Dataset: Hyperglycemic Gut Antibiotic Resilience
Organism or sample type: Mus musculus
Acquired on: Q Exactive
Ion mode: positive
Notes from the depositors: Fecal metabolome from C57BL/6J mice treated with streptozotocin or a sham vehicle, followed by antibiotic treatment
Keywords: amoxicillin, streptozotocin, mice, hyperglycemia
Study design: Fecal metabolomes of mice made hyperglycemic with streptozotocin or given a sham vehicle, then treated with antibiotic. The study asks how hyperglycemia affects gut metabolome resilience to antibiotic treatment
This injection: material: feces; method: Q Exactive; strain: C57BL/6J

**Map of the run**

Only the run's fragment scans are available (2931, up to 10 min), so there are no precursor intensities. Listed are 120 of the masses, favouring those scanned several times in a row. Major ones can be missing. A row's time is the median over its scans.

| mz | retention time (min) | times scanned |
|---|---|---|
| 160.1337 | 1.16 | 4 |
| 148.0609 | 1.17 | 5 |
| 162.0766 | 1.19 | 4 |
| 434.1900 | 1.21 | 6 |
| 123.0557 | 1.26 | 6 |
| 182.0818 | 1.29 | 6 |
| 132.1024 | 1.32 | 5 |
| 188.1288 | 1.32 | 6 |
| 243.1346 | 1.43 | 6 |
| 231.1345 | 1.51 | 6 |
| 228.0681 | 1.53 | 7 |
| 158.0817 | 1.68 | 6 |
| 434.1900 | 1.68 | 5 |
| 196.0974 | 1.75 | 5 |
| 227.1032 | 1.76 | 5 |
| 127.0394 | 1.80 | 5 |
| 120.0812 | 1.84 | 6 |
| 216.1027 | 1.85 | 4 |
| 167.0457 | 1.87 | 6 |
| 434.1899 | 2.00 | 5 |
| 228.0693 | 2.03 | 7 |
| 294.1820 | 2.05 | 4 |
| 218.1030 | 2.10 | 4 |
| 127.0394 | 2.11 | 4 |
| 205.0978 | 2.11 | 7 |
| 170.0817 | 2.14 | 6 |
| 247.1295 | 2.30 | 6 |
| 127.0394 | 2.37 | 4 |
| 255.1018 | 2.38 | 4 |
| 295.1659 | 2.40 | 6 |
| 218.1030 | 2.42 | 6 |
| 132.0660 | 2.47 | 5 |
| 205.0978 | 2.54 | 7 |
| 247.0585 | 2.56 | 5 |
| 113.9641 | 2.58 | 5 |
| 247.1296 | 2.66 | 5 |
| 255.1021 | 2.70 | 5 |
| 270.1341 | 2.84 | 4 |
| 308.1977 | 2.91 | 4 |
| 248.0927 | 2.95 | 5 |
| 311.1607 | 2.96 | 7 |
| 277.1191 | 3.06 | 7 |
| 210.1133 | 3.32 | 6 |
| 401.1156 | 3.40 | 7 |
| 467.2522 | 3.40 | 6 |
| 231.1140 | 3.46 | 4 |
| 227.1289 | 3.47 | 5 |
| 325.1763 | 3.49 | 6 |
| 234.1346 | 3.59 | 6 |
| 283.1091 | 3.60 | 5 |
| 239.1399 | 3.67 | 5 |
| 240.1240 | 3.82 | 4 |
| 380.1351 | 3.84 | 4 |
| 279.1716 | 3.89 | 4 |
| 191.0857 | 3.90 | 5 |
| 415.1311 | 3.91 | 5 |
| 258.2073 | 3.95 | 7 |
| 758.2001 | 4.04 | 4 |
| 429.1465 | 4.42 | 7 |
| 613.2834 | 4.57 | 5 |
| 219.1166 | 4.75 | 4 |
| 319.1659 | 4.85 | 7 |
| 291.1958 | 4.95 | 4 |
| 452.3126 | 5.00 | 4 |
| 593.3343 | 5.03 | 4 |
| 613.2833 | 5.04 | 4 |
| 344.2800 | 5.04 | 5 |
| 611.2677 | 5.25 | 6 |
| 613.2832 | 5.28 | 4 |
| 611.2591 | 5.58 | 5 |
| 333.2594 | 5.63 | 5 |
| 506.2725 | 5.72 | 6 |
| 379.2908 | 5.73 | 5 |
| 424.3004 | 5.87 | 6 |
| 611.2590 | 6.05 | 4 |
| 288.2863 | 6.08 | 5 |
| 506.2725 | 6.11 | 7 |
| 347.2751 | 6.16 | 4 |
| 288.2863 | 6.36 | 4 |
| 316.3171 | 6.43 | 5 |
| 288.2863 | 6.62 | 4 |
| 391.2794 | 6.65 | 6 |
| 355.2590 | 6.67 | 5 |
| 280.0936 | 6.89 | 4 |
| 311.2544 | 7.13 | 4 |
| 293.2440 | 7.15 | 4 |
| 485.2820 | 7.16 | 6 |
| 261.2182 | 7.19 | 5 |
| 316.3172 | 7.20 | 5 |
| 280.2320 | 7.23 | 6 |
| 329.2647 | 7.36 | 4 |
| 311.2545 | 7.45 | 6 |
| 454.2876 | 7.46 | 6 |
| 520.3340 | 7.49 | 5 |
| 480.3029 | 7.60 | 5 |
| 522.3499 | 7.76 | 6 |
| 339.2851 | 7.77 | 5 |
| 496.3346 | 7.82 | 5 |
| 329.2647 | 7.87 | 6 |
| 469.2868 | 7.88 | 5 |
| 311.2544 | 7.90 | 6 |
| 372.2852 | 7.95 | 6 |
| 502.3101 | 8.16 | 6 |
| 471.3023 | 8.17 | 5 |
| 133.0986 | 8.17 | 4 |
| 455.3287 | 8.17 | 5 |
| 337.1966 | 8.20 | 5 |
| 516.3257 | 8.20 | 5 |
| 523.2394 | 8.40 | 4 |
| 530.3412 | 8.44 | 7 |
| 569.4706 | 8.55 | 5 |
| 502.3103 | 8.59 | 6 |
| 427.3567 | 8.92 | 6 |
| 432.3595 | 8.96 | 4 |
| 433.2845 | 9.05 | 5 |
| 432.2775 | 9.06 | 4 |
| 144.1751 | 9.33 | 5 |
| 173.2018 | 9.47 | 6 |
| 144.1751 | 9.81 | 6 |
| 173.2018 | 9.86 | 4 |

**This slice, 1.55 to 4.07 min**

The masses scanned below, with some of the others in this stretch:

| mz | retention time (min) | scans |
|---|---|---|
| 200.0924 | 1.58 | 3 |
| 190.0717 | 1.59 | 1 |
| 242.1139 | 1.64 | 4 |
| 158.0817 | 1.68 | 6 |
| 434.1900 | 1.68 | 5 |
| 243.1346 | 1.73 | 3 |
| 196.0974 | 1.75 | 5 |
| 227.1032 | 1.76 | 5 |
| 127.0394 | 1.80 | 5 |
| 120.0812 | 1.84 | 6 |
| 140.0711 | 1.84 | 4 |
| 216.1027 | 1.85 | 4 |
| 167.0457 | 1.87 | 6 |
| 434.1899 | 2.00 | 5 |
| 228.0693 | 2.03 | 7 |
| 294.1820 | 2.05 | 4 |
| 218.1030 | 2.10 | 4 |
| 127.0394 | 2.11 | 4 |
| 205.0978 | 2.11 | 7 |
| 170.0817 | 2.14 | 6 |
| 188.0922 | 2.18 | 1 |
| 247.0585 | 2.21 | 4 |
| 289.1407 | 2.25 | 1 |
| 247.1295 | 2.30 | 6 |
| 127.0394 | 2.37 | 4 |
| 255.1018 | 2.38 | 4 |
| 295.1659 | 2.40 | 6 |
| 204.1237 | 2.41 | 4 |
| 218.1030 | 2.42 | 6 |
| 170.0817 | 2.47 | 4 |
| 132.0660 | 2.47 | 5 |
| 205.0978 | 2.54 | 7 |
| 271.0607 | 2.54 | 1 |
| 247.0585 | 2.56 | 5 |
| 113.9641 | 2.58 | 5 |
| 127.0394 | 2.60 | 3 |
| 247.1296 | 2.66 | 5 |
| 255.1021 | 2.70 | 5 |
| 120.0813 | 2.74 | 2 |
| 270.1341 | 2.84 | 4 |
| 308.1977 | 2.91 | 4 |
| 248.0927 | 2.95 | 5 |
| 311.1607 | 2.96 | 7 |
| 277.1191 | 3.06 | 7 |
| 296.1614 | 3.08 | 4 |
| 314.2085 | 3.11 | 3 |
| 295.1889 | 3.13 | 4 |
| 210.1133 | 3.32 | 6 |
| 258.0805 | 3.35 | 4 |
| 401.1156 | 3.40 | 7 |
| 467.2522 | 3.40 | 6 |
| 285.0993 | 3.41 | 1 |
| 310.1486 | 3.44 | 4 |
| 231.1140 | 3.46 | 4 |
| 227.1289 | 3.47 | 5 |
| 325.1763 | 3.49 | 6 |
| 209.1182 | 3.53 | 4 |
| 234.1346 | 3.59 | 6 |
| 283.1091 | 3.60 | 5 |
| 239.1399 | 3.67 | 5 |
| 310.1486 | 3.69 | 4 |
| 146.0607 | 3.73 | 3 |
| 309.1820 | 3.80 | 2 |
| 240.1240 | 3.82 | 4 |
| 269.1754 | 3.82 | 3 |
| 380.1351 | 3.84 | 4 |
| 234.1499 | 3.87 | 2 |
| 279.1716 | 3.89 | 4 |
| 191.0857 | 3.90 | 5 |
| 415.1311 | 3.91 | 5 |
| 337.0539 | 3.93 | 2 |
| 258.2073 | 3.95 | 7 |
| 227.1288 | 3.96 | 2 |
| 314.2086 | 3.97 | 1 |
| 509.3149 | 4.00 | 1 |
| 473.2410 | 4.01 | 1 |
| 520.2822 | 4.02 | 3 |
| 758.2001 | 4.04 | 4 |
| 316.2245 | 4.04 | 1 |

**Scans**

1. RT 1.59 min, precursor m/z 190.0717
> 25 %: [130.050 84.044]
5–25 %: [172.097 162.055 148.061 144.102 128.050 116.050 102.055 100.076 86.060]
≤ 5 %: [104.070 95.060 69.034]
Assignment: [M+H]+ of C7H11NO5; best candidate, uncertain: N-acetyl-dl-glutamic acid, CC(=O)NC(CCC(=O)O)C(=O)O. Confidence 0.55. Class: Carboxylic acids and derivatives.
Fragment ions: 69.034 = C4H5O+; 84.044 = C4H6NO+; 86.060 = C4H8NO+; 100.076 = C5H10NO+ (loss of C2H2O4); 102.055 = C4H8NO2+ (loss of C3H4O3); 104.070 = C4H10NO2+ (loss of C3H2O3); 130.050 = C5H8NO3+ (loss of C2H4O2); 148.061 = C5H10NO4+ (loss of C2H2O)
Chance of each structure for C7H11NO5 [M+H]+: N-acetyl-dl-glutamic acid, CC(=O)NC(CCC(=O)O)C(=O)O: 55%; not listed: 45%

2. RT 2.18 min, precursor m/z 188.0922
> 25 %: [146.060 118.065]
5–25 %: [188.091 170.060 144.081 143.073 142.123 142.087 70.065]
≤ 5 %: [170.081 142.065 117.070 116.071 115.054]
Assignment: Best ion formula, uncertain: C8H14NO4+. Much of the strong signal is not assigned to this ion.

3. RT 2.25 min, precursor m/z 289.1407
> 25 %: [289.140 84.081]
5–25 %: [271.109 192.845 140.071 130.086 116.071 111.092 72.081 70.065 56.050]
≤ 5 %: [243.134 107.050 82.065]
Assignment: Ion formula C12H21N2O6+; adduct and structure open. Confidence 0.93. Class: Carboxylic acids and derivatives. This scan alone may not settle the call.
Fragment ions: 56.050 = C3H6N+; 70.065 = C4H8N+; 72.081 = C4H10N+; 82.065 = C5H8N+; 84.081 = C5H10N+; 107.050 = C7H7O+; 111.092 = C6H11N2+; 116.071 = C5H10NO2+; 130.086 = C6H12NO2+; 140.071 = C7H10NO2+; 243.134 = C11H19N2O4+ (loss of CH2O2); 289.140 = C12H21N2O6+ precursor

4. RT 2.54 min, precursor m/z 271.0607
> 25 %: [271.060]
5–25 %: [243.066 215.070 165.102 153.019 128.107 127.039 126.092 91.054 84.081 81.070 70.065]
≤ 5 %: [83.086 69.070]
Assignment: Losses from the precursor: CO to 243.066. Small ions: 126.092 C7H12NO+, 91.054 C7H7+, 84.081 C5H10N+, 70.065 C4H8N+, 69.070 C5H9+. Possible markers: 91.054 (benzyl or tropylium), 84.081 (lysine or pipecolate immonium), 70.065 (proline immonium).

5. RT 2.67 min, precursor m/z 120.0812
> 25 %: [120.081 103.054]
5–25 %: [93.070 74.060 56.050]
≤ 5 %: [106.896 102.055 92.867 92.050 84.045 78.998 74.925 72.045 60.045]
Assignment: Ion formula C8H10N+; adduct and structure open. This scan alone may not settle the call. Confidence 0.98.
Fragment ions: 56.050 = C3H6N+ (loss of C5H4); 92.050 = C6H6N+ (loss of C2H4); 93.070 = C7H9+ (loss of HCN); 103.054 = C8H7+ (loss of NH3); 120.081 = C8H10N+ precursor

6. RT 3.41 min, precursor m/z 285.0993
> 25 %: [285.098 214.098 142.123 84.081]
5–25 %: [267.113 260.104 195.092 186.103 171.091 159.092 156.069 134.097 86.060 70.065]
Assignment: Small ions: 171.091 C11H11N2+, 159.092 C10H11N2+, 142.123 C8H16NO+, 134.097 C9H12N+, 86.060 C4H8NO+, 84.081 C5H10N+, 70.065 C4H8N+. Possible markers: 159.092 (tryptophan immonium), 84.081 (lysine or pipecolate immonium), 70.065 (proline immonium).

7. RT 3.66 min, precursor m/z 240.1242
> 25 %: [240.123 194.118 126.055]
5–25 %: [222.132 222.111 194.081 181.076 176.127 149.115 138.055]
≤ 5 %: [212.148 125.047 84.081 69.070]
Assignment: Ion C12H18NO4+, likely [M+H]+ of C12H17NO4; structure open. Confidence 0.93. Class: Carboxylic acids and derivatives.
Fragment ions: 69.070 = C5H9+; 84.081 = C5H10N+; 126.055 = C6H8NO2+; 138.055 = C7H8NO2+; 194.081 = C10H12NO3+ (loss of C2H6O); 194.118 = C11H16NO2+ (loss of CH2O2); 240.123 = C12H18NO4+ precursor
Chance of each structure for C12H17NO4 [M+H]+: Cc1c(O)c(=O)ccn1C(CC(C)C)C(=O)O: 14%; Cc1cc(O)cc(=O)n1C(CC(C)C)C(=O)O: 10%; CCC(C)C(C(=O)O)n1ccc(=O)c(O)c1C: 4%; not listed: 72%

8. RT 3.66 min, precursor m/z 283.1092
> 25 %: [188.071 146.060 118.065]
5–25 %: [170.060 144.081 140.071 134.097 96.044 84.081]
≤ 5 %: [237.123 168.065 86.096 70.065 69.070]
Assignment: Ion formula C16H15N2O3+; adduct and structure open. Confidence 0.94.
Fragment ions: 69.070 = C5H9+; 96.044 = C5H6NO+; 118.065 = C8H8N+; 140.071 = C7H10NO2+; 144.081 = C10H10N+; 146.060 = C9H8NO+; 170.060 = C11H8NO+; 188.071 = C11H10NO2+ (loss of C5H5NO)
Chance of each structure for C16H15N2O3 [M]+: O=C(O)C(Cc1c[nH]c2ccccc12)[n+]1cccc(O)c1 (in silico): 23%; not listed: 77%

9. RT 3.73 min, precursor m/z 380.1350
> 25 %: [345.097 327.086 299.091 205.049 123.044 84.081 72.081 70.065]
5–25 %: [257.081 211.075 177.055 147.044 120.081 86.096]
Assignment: Ion formula C18H22NO8+; adduct and structure open. Confidence 0.99.
Fragment ions: 123.044 = C7H7O2+; 147.044 = C9H7O2+; 177.055 = C10H9O3+; 205.049 = C11H9O4+; 211.075 = C14H11O2+; 257.081 = C15H13O4+; 299.091 = C17H15O5+; 327.086 = C18H15O6+ (loss of 2 H2O + NH3); 345.097 = C18H17O7+ (loss of H2O + NH3)

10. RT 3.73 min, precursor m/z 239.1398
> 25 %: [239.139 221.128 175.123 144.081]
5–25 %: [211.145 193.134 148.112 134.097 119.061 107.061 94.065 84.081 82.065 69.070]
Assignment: Ion C12H19N2O3+, likely [M+H]+ of C12H18N2O3; structure open. Confidence 0.74. Class: Carboxylic acids and derivatives.
Fragment ions: 69.070 = C5H9+; 82.065 = C5H8N+; 84.081 = C5H10N+; 94.065 = C6H8N+; 107.061 = C6H7N2+; 119.061 = C7H7N2+; 134.097 = C9H12N+; 144.081 = C10H10N+; 148.112 = C10H14N+ (loss of C2H5NO3); 175.123 = C11H15N2+ (loss of CH2O2 + H2O); 193.134 = C11H17N2O+ (loss of CH2O2); 211.145 = C11H19N2O2+ (loss of CO); 221.128 = C12H17N2O2+ (loss of H2O); 239.139 = C12H19N2O3+ precursor

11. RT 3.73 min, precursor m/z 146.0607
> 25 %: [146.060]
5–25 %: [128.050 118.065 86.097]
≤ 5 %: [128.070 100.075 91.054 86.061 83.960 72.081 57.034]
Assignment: Ion formula C9H8NO+; adduct and structure open. Confidence 1.00. Class: Indoles and derivatives.
Fragment ions: 57.034 = C3H5O+ (loss of C6H3N); 91.054 = C7H7+ (loss of C2HNO); 118.065 = C8H8N+ (loss of CO); 128.050 = C9H6N+ (loss of H2O); 146.060 = C9H8NO+ precursor

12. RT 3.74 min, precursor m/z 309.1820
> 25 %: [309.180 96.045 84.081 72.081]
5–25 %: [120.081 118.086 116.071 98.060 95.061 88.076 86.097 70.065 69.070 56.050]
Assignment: Best ion formula, uncertain: C16H25N2O4+. Confidence 0.75.
Fragment ions: 56.050 = C3H6N+; 69.070 = C5H9+; 70.065 = C4H8N+; 72.081 = C4H10N+; 84.081 = C5H10N+; 86.097 = C5H12N+; 88.076 = C4H10NO+; 95.061 = C5H7N2+; 96.045 = C5H6NO+; 98.060 = C5H8NO+; 116.071 = C5H10NO2+; 118.086 = C5H12NO2+; 120.081 = C8H10N+; 309.180 = C16H25N2O4+ precursor

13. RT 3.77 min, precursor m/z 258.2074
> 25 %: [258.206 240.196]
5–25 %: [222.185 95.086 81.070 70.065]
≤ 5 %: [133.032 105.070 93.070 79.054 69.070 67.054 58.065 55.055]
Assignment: Ion C14H28NO3+, likely [M+H]+ of C14H27NO3; structure open. Confidence 0.99. Class: Fatty Acyls.
Fragment ions: 55.055 = C4H7+; 58.065 = C3H8N+; 67.054 = C5H7+; 69.070 = C5H9+; 70.065 = C4H8N+; 81.070 = C6H9+; 95.086 = C7H11+; 222.185 = C14H24NO+ (loss of 2 H2O); 240.196 = C14H26NO2+ (loss of H2O); 258.206 = C14H28NO3+ precursor
Chance of each structure for C14H27NO3 [M+H]+: CC1NC(CCCCCCCC(=O)O)CCC1O: 46%; not listed: 54%

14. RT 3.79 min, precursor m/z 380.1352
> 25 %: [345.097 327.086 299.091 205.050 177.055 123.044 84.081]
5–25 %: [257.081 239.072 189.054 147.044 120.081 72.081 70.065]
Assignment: Ion formula C18H22NO8+; adduct and structure open. Confidence 0.99.
Fragment ions: 123.044 = C7H7O2+; 147.044 = C9H7O2+; 177.055 = C10H9O3+; 189.054 = C11H9O3+; 205.050 = C11H9O4+; 239.072 = C15H11O3+; 257.081 = C15H13O4+; 299.091 = C17H15O5+; 327.086 = C18H15O6+ (loss of 2 H2O + NH3); 345.097 = C18H17O7+ (loss of H2O + NH3)

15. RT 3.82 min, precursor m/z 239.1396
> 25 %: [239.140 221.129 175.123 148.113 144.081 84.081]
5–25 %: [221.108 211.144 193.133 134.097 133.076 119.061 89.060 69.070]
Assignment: Ion C12H19N2O3+, likely [M+H]+ of C12H18N2O3; structure open. Confidence 0.74. Class: Carboxylic acids and derivatives.
Fragment ions: 69.070 = C5H9+; 84.081 = C5H10N+; 119.061 = C7H7N2+; 133.076 = C8H9N2+; 134.097 = C9H12N+; 144.081 = C10H10N+; 148.113 = C10H14N+ (loss of C2H5NO3); 175.123 = C11H15N2+ (loss of CH2O2 + H2O); 193.133 = C11H17N2O+ (loss of CH2O2); 211.144 = C11H19N2O2+ (loss of CO); 221.129 = C12H17N2O2+ (loss of H2O); 239.140 = C12H19N2O3+ precursor

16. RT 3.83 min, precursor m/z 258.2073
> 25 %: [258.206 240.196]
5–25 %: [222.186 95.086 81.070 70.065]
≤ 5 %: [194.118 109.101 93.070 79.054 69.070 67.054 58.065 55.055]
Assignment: Ion C14H28NO3+, likely [M+H]+ of C14H27NO3; structure open. Confidence 0.98.
Fragment ions: 55.055 = C4H7+; 58.065 = C3H8N+; 67.054 = C5H7+; 69.070 = C5H9+; 70.065 = C4H8N+; 81.070 = C6H9+; 93.070 = C7H9+; 95.086 = C7H11+; 222.186 = C14H24NO+ (loss of 2 H2O); 240.196 = C14H26NO2+ (loss of H2O); 258.206 = C14H28NO3+ precursor
Chance of each structure for C14H27NO3 [M+H]+: CC1NC(CCCCCCCC(=O)O)CCC1O: 46%; not listed: 54%

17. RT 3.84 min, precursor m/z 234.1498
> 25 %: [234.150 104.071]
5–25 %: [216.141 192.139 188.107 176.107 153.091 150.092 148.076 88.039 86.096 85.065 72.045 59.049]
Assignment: Ion formula C14H20NO2+; adduct and structure open. Confidence 0.90.
Fragment ions: 59.049 = C3H7O+; 72.045 = C3H6NO+; 85.065 = C5H9O+; 86.096 = C5H12N+; 88.039 = C3H6NO2+; 104.071 = C4H10NO2+; 148.076 = C9H10NO+ (loss of C5H10O); 150.092 = C9H12NO+ (loss of C5H8O); 153.091 = C9H13O2+ (loss of C5H7N); 176.107 = C11H14NO+ (loss of C3H6O); 188.107 = C12H14NO+ (loss of C2H6O); 192.139 = C12H18NO+ (loss of C2H2O); 234.150 = C14H20NO2+ precursor

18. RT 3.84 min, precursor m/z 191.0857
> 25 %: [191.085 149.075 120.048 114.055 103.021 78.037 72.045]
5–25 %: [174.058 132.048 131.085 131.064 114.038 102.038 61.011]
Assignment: Ion formula C7H15N2O2S+; adduct and structure open. Confidence 1.00. Class: Carboxylic acids and derivatives.
Fragment ions: 61.011 = C2H5S+; 72.045 = C3H6NO+; 78.037 = C2H8NS+; 102.038 = C4H8NS+ (loss of C3H7NO2); 103.021 = C4H7OS+ (loss of C3H8N2O); 114.038 = C5H8NS+ (loss of C2H7NO2); 114.055 = C5H8NO2+ (loss of C2H7NS); 120.048 = C4H10NOS+ (loss of C3H5NO); 131.064 = C5H11N2S+ (loss of C2H4O2); 132.048 = C5H10NOS+ (loss of C2H5NO); 149.075 = C5H13N2OS+ (loss of C2H2O); 174.058 = C7H12NO2S+ (loss of NH3); 191.085 = C7H15N2O2S+ precursor

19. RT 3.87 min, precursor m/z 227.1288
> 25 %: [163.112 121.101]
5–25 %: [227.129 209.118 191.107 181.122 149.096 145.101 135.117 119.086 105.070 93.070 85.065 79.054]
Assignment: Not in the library, but it fragments like 2-Methyl-3-methoxy-4-phenylbutyric acid (COC(Cc1ccccc1)C(C)C(=O)O) offset by +18.0106 = +H2O. Ion formula C12H19O4+. Reads as water added: a hydrated form, or a less dehydrated ion of the same compound. The formula is firmer than the structure.
Fragment ions: 79.054 = C6H7+; 85.065 = C5H9O+; 93.070 = C7H9+; 105.070 = C8H9+; 119.086 = C9H11+; 121.101 = C9H13+; 135.117 = C10H15+ (loss of C2H4O4); 145.101 = C11H13+; 149.096 = C10H13O+ (loss of C2H6O3); 163.112 = C11H15O+ (loss of CH2O2 + H2O); 181.122 = C11H17O2+ (loss of CH2O2); 191.107 = C12H15O2+ (loss of 2 H2O); 209.118 = C12H17O3+ (loss of H2O); 227.129 = C12H19O4+ precursor

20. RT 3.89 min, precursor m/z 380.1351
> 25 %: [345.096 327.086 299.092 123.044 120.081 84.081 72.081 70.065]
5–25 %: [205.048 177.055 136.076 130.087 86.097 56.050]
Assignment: Ion formula C18H22NO8+; adduct and structure open. Confidence 0.99.
Fragment ions: 123.044 = C7H7O2+; 177.055 = C10H9O3+; 299.092 = C17H15O5+; 327.086 = C18H15O6+ (loss of 2 H2O + NH3); 345.096 = C18H17O7+ (loss of H2O + NH3)

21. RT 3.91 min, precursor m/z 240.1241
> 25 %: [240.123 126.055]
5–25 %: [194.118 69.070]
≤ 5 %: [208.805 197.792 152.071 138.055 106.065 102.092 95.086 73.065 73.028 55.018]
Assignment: Ion C12H18NO4+, likely [M+H]+ of C12H17NO4; structure open. Confidence 0.97. Class: Carboxylic acids and derivatives.
Fragment ions: 69.070 = C5H9+; 73.028 = C3H5O2+; 73.065 = C4H9O+; 126.055 = C6H8NO2+; 194.118 = C11H16NO2+ (loss of CH2O2); 240.123 = C12H18NO4+ precursor
Chance of each structure for C12H17NO4 [M+H]+: Cc1cc(O)cc(=O)n1C(CC(C)C)C(=O)O: 6%; Cc1c(O)c(=O)ccn1C(CC(C)C)C(=O)O: 4%; not listed: 90%

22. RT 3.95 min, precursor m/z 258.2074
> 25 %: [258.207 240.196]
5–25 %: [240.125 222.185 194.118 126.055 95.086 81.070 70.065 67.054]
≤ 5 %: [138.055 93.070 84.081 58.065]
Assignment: Ion C14H28NO3+, likely [M+H]+ of C14H27NO3; structure open. Confidence 0.77.
Fragment ions: 58.065 = C3H8N+; 67.054 = C5H7+; 70.065 = C4H8N+; 81.070 = C6H9+; 84.081 = C5H10N+; 93.070 = C7H9+; 95.086 = C7H11+; 126.055 = C6H8NO2+; 222.185 = C14H24NO+ (loss of 2 H2O); 240.196 = C14H26NO2+ (loss of H2O); 258.207 = C14H28NO3+ precursor
Chance of each structure for C14H27NO3 [M+H]+: CC1NC(CCCCCCCC(=O)O)CCC1O: 19%; not listed: 81%

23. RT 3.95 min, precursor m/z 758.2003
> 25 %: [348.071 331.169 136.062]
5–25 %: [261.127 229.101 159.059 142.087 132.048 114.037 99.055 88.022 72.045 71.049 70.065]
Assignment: Ion formula C25H42N7O14P2S+; adduct and structure open. Confidence 0.95. Class: Fatty Acyls.
Fragment ions: 70.065 = C4H8N+; 71.049 = C4H7O+; 72.045 = C3H6NO+; 88.022 = C3H6NS+; 99.055 = C4H7N2O+; 114.037 = C5H8NS+; 132.048 = C5H10NOS+; 136.062 = C5H6N5+; 142.087 = C7H12NO2+; 159.059 = C6H11N2OS+

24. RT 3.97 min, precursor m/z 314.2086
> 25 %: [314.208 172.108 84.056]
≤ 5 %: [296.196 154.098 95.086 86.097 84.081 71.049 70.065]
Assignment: Ion C15H28N3O4+, likely [M+H]+ of C15H27N3O4; structure open. Confidence 0.73.
Fragment ions: 70.065 = C4H8N+; 71.049 = C4H7O+; 84.056 = C3H6N3+; 84.081 = C5H10N+; 154.098 = C7H12N3O+; 172.108 = C7H14N3O2+; 314.208 = C15H28N3O4+ precursor
Chance of each structure for C15H27N3O4 [M+H]+: CC(C)=CCCC(C(=O)O)C1CN(CC(O)CCO)C(=N)N1: 45%; CC(C)CC1CC(C(=O)O)C2CN(CC(O)CCO)C(=N)N12 (in silico): 3%; not listed: 52%

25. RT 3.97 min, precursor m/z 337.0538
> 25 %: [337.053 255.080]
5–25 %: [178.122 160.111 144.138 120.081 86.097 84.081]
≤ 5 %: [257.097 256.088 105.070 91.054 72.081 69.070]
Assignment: Small ions: 120.081 C8H10N+, 105.070 C8H9+, 91.054 C7H7+, 86.097 C5H12N+, 84.081 C5H10N+, 72.081 C4H10N+, 69.070 C5H9+. Possible markers: 86.097 (leucine or isoleucine immonium), 84.081 (lysine or pipecolate immonium).

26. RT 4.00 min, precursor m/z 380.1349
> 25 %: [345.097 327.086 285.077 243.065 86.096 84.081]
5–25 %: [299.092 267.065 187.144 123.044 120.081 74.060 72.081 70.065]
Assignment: Ion formula C18H22NO8+; adduct and structure open. This scan alone may not settle the call. Confidence 0.95.
Fragment ions: 123.044 = C7H7O2+; 243.065 = C14H11O4+; 267.065 = C16H11O4+; 285.077 = C16H13O5+; 299.092 = C17H15O5+; 327.086 = C18H15O6+ (loss of 2 H2O + NH3); 345.097 = C18H17O7+ (loss of H2O + NH3)

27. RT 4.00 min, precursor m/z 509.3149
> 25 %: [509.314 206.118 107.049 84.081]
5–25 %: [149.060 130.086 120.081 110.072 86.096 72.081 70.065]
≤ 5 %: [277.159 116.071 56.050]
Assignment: Small ions: 120.081 C8H10N+, 116.071 C5H10NO2+, 110.072 C5H8N3+, 107.049 C7H7O+, 86.096 C5H12N+, 84.081 C5H10N+, 72.081 C4H10N+, 70.065 C4H8N+, 56.050 C3H6N+. Possible markers: 86.096 (leucine or isoleucine immonium), 84.081 (lysine or pipecolate immonium), 70.065 (proline immonium).

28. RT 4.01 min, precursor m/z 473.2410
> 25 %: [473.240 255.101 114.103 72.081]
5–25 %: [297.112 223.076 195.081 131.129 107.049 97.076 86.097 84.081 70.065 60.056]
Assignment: Ion C24H33N4O6+, likely [M+H]+ of C24H32N4O6; structure open. This scan alone may not settle the call. Confidence 0.85.
Fragment ions: 70.065 = C4H8N+; 72.081 = C4H10N+; 84.081 = C5H10N+; 86.097 = C5H12N+; 97.076 = C5H9N2+; 107.049 = C7H7O+; 114.103 = C5H12N3+; 131.129 = C5H15N4+; 195.081 = C14H11O+; 223.076 = C15H11O2+; 255.101 = C16H15O3+; 297.112 = C18H17O4+; 473.240 = C24H33N4O6+ precursor

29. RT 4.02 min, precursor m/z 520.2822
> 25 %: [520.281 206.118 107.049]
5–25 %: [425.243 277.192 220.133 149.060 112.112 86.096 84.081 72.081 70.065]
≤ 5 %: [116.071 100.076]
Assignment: Small ions: 112.112 C7H14N+, 107.049 C7H7O+, 86.096 C5H12N+, 84.081 C5H10N+, 72.081 C4H10N+, 70.065 C4H8N+. Possible markers: 84.081 (lysine or pipecolate immonium), 70.065 (proline immonium). Tentative formulas, best first: C30H38N3O5+ 0.28.

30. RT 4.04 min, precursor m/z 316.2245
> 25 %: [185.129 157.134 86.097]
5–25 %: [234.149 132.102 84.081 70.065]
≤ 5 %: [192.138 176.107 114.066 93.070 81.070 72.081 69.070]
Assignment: Ion C15H30N3O4+, likely [M+H]+ of C15H29N3O4; structure open. Confidence 0.78.
Fragment ions: 69.070 = C5H9+; 70.065 = C4H8N+; 72.081 = C4H10N+; 81.070 = C6H9+; 84.081 = C5H10N+; 86.097 = C5H12N+; 114.066 = C4H8N3O+; 132.102 = C6H14NO2+; 157.134 = C8H17N2O+; 185.129 = C9H17N2O2+; 192.138 = C12H18NO+; 234.149 = C14H20NO2+

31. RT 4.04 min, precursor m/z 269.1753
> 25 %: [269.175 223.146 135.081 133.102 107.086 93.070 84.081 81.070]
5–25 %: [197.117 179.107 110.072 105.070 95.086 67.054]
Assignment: Small ions: 135.081 C9H11O+, 133.102 C10H13+, 110.072 C5H8N3+, 107.086 C8H11+, 105.070 C8H9+, 95.086 C7H11+, 93.070 C7H9+, 84.081 C5H10N+, 81.070 C6H9+, 67.054 C5H7+. Possible markers: 110.072 (histidine immonium), 84.081 (lysine or pipecolate immonium).

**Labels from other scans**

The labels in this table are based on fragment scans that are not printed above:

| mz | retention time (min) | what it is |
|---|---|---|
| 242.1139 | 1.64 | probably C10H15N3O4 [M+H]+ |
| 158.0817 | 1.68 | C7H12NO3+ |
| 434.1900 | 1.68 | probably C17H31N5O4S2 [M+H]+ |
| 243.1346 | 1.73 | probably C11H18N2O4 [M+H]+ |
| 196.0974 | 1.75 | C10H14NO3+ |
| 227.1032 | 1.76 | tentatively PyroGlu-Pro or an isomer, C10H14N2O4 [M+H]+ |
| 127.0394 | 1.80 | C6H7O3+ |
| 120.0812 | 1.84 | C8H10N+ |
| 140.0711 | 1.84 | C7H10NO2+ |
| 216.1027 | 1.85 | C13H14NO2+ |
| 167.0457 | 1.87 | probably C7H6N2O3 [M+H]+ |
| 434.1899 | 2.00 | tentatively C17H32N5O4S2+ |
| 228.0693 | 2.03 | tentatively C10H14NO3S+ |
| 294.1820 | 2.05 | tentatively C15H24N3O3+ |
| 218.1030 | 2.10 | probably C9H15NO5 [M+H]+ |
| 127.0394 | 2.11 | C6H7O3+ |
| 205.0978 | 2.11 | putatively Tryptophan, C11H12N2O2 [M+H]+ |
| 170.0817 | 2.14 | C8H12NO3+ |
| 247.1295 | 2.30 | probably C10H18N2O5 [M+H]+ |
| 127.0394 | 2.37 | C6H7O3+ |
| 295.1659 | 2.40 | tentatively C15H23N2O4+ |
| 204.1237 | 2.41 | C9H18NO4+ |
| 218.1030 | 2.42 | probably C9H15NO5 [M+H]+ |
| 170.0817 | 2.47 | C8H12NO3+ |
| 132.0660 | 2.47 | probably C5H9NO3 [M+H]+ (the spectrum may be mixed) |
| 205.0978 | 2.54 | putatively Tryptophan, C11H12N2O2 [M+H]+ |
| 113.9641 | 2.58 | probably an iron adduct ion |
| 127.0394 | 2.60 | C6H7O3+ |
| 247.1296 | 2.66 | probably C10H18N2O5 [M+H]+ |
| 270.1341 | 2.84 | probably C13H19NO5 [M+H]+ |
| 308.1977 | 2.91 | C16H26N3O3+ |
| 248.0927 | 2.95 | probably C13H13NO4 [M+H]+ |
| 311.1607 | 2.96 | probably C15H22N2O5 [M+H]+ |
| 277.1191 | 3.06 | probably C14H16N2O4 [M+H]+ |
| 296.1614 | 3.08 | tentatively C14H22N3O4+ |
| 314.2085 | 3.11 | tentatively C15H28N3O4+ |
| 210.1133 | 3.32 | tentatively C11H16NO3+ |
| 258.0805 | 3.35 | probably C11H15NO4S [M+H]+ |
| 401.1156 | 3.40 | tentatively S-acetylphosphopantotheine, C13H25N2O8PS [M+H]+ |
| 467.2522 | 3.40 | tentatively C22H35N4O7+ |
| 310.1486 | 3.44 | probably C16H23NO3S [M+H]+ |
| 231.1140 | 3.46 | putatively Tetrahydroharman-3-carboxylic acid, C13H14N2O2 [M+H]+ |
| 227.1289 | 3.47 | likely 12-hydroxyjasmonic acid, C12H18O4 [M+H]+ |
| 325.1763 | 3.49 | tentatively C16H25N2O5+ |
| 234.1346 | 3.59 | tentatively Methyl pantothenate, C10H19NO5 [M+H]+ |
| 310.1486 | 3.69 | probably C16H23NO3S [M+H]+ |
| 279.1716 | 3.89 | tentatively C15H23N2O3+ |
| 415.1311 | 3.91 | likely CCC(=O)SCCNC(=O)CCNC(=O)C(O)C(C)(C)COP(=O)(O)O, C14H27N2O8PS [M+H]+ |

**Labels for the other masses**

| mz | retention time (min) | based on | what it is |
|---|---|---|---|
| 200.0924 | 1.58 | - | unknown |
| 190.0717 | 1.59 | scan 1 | tentatively N-acetyl-dl-glutamic acid, C7H11NO5 [M+H]+ |
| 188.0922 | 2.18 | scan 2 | tentatively C8H14NO4+ (the spectrum may be mixed) |
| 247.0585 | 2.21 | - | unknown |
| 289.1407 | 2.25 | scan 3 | probably C12H21N2O6+ |
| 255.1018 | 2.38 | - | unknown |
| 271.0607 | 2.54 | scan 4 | unknown |
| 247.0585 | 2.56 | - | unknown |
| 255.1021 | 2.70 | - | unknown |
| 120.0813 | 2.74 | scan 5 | probably C8H10N+ |
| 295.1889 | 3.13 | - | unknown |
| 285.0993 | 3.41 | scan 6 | unknown |
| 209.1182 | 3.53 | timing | probably [M+H-H2O]+ of the molecule that gives 227.1289 (likely 12-hydroxyjasmonic acid) |
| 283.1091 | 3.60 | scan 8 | C16H15N2O3+ |
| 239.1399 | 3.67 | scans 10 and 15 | probably C12H18N2O3 [M+H]+ |
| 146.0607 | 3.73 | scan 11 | C9H8NO+ |
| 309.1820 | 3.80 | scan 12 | tentatively C16H25N2O4+ |
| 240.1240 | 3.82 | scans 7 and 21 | probably C12H17NO4 [M+H]+ |
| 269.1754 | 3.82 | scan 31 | unknown |
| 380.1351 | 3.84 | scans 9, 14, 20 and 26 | C18H22NO8+ |
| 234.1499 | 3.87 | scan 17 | C14H20NO2+ |
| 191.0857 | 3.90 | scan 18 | C7H15N2O2S+ |
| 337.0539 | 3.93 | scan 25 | unknown |
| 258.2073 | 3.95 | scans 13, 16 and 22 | probably C14H27NO3 [M+H]+ |
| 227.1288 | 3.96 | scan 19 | C12H19O4+ |
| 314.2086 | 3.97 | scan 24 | probably C15H27N3O4 [M+H]+ |
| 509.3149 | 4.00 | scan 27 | unknown |
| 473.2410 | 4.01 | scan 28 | probably C24H32N4O6 [M+H]+ |
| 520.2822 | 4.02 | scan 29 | unknown |
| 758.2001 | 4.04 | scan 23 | C25H42N7O14P2S+ |
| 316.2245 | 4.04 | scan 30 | probably C15H29N3O4 [M+H]+ |

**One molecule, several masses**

- At 3.47 min, 2 masses probably come from one molecule, likely 12-hydroxyjasmonic acid (C12H18O4): 227.1289 [M+H]+ and 209.1182 [M+H-H2O]+.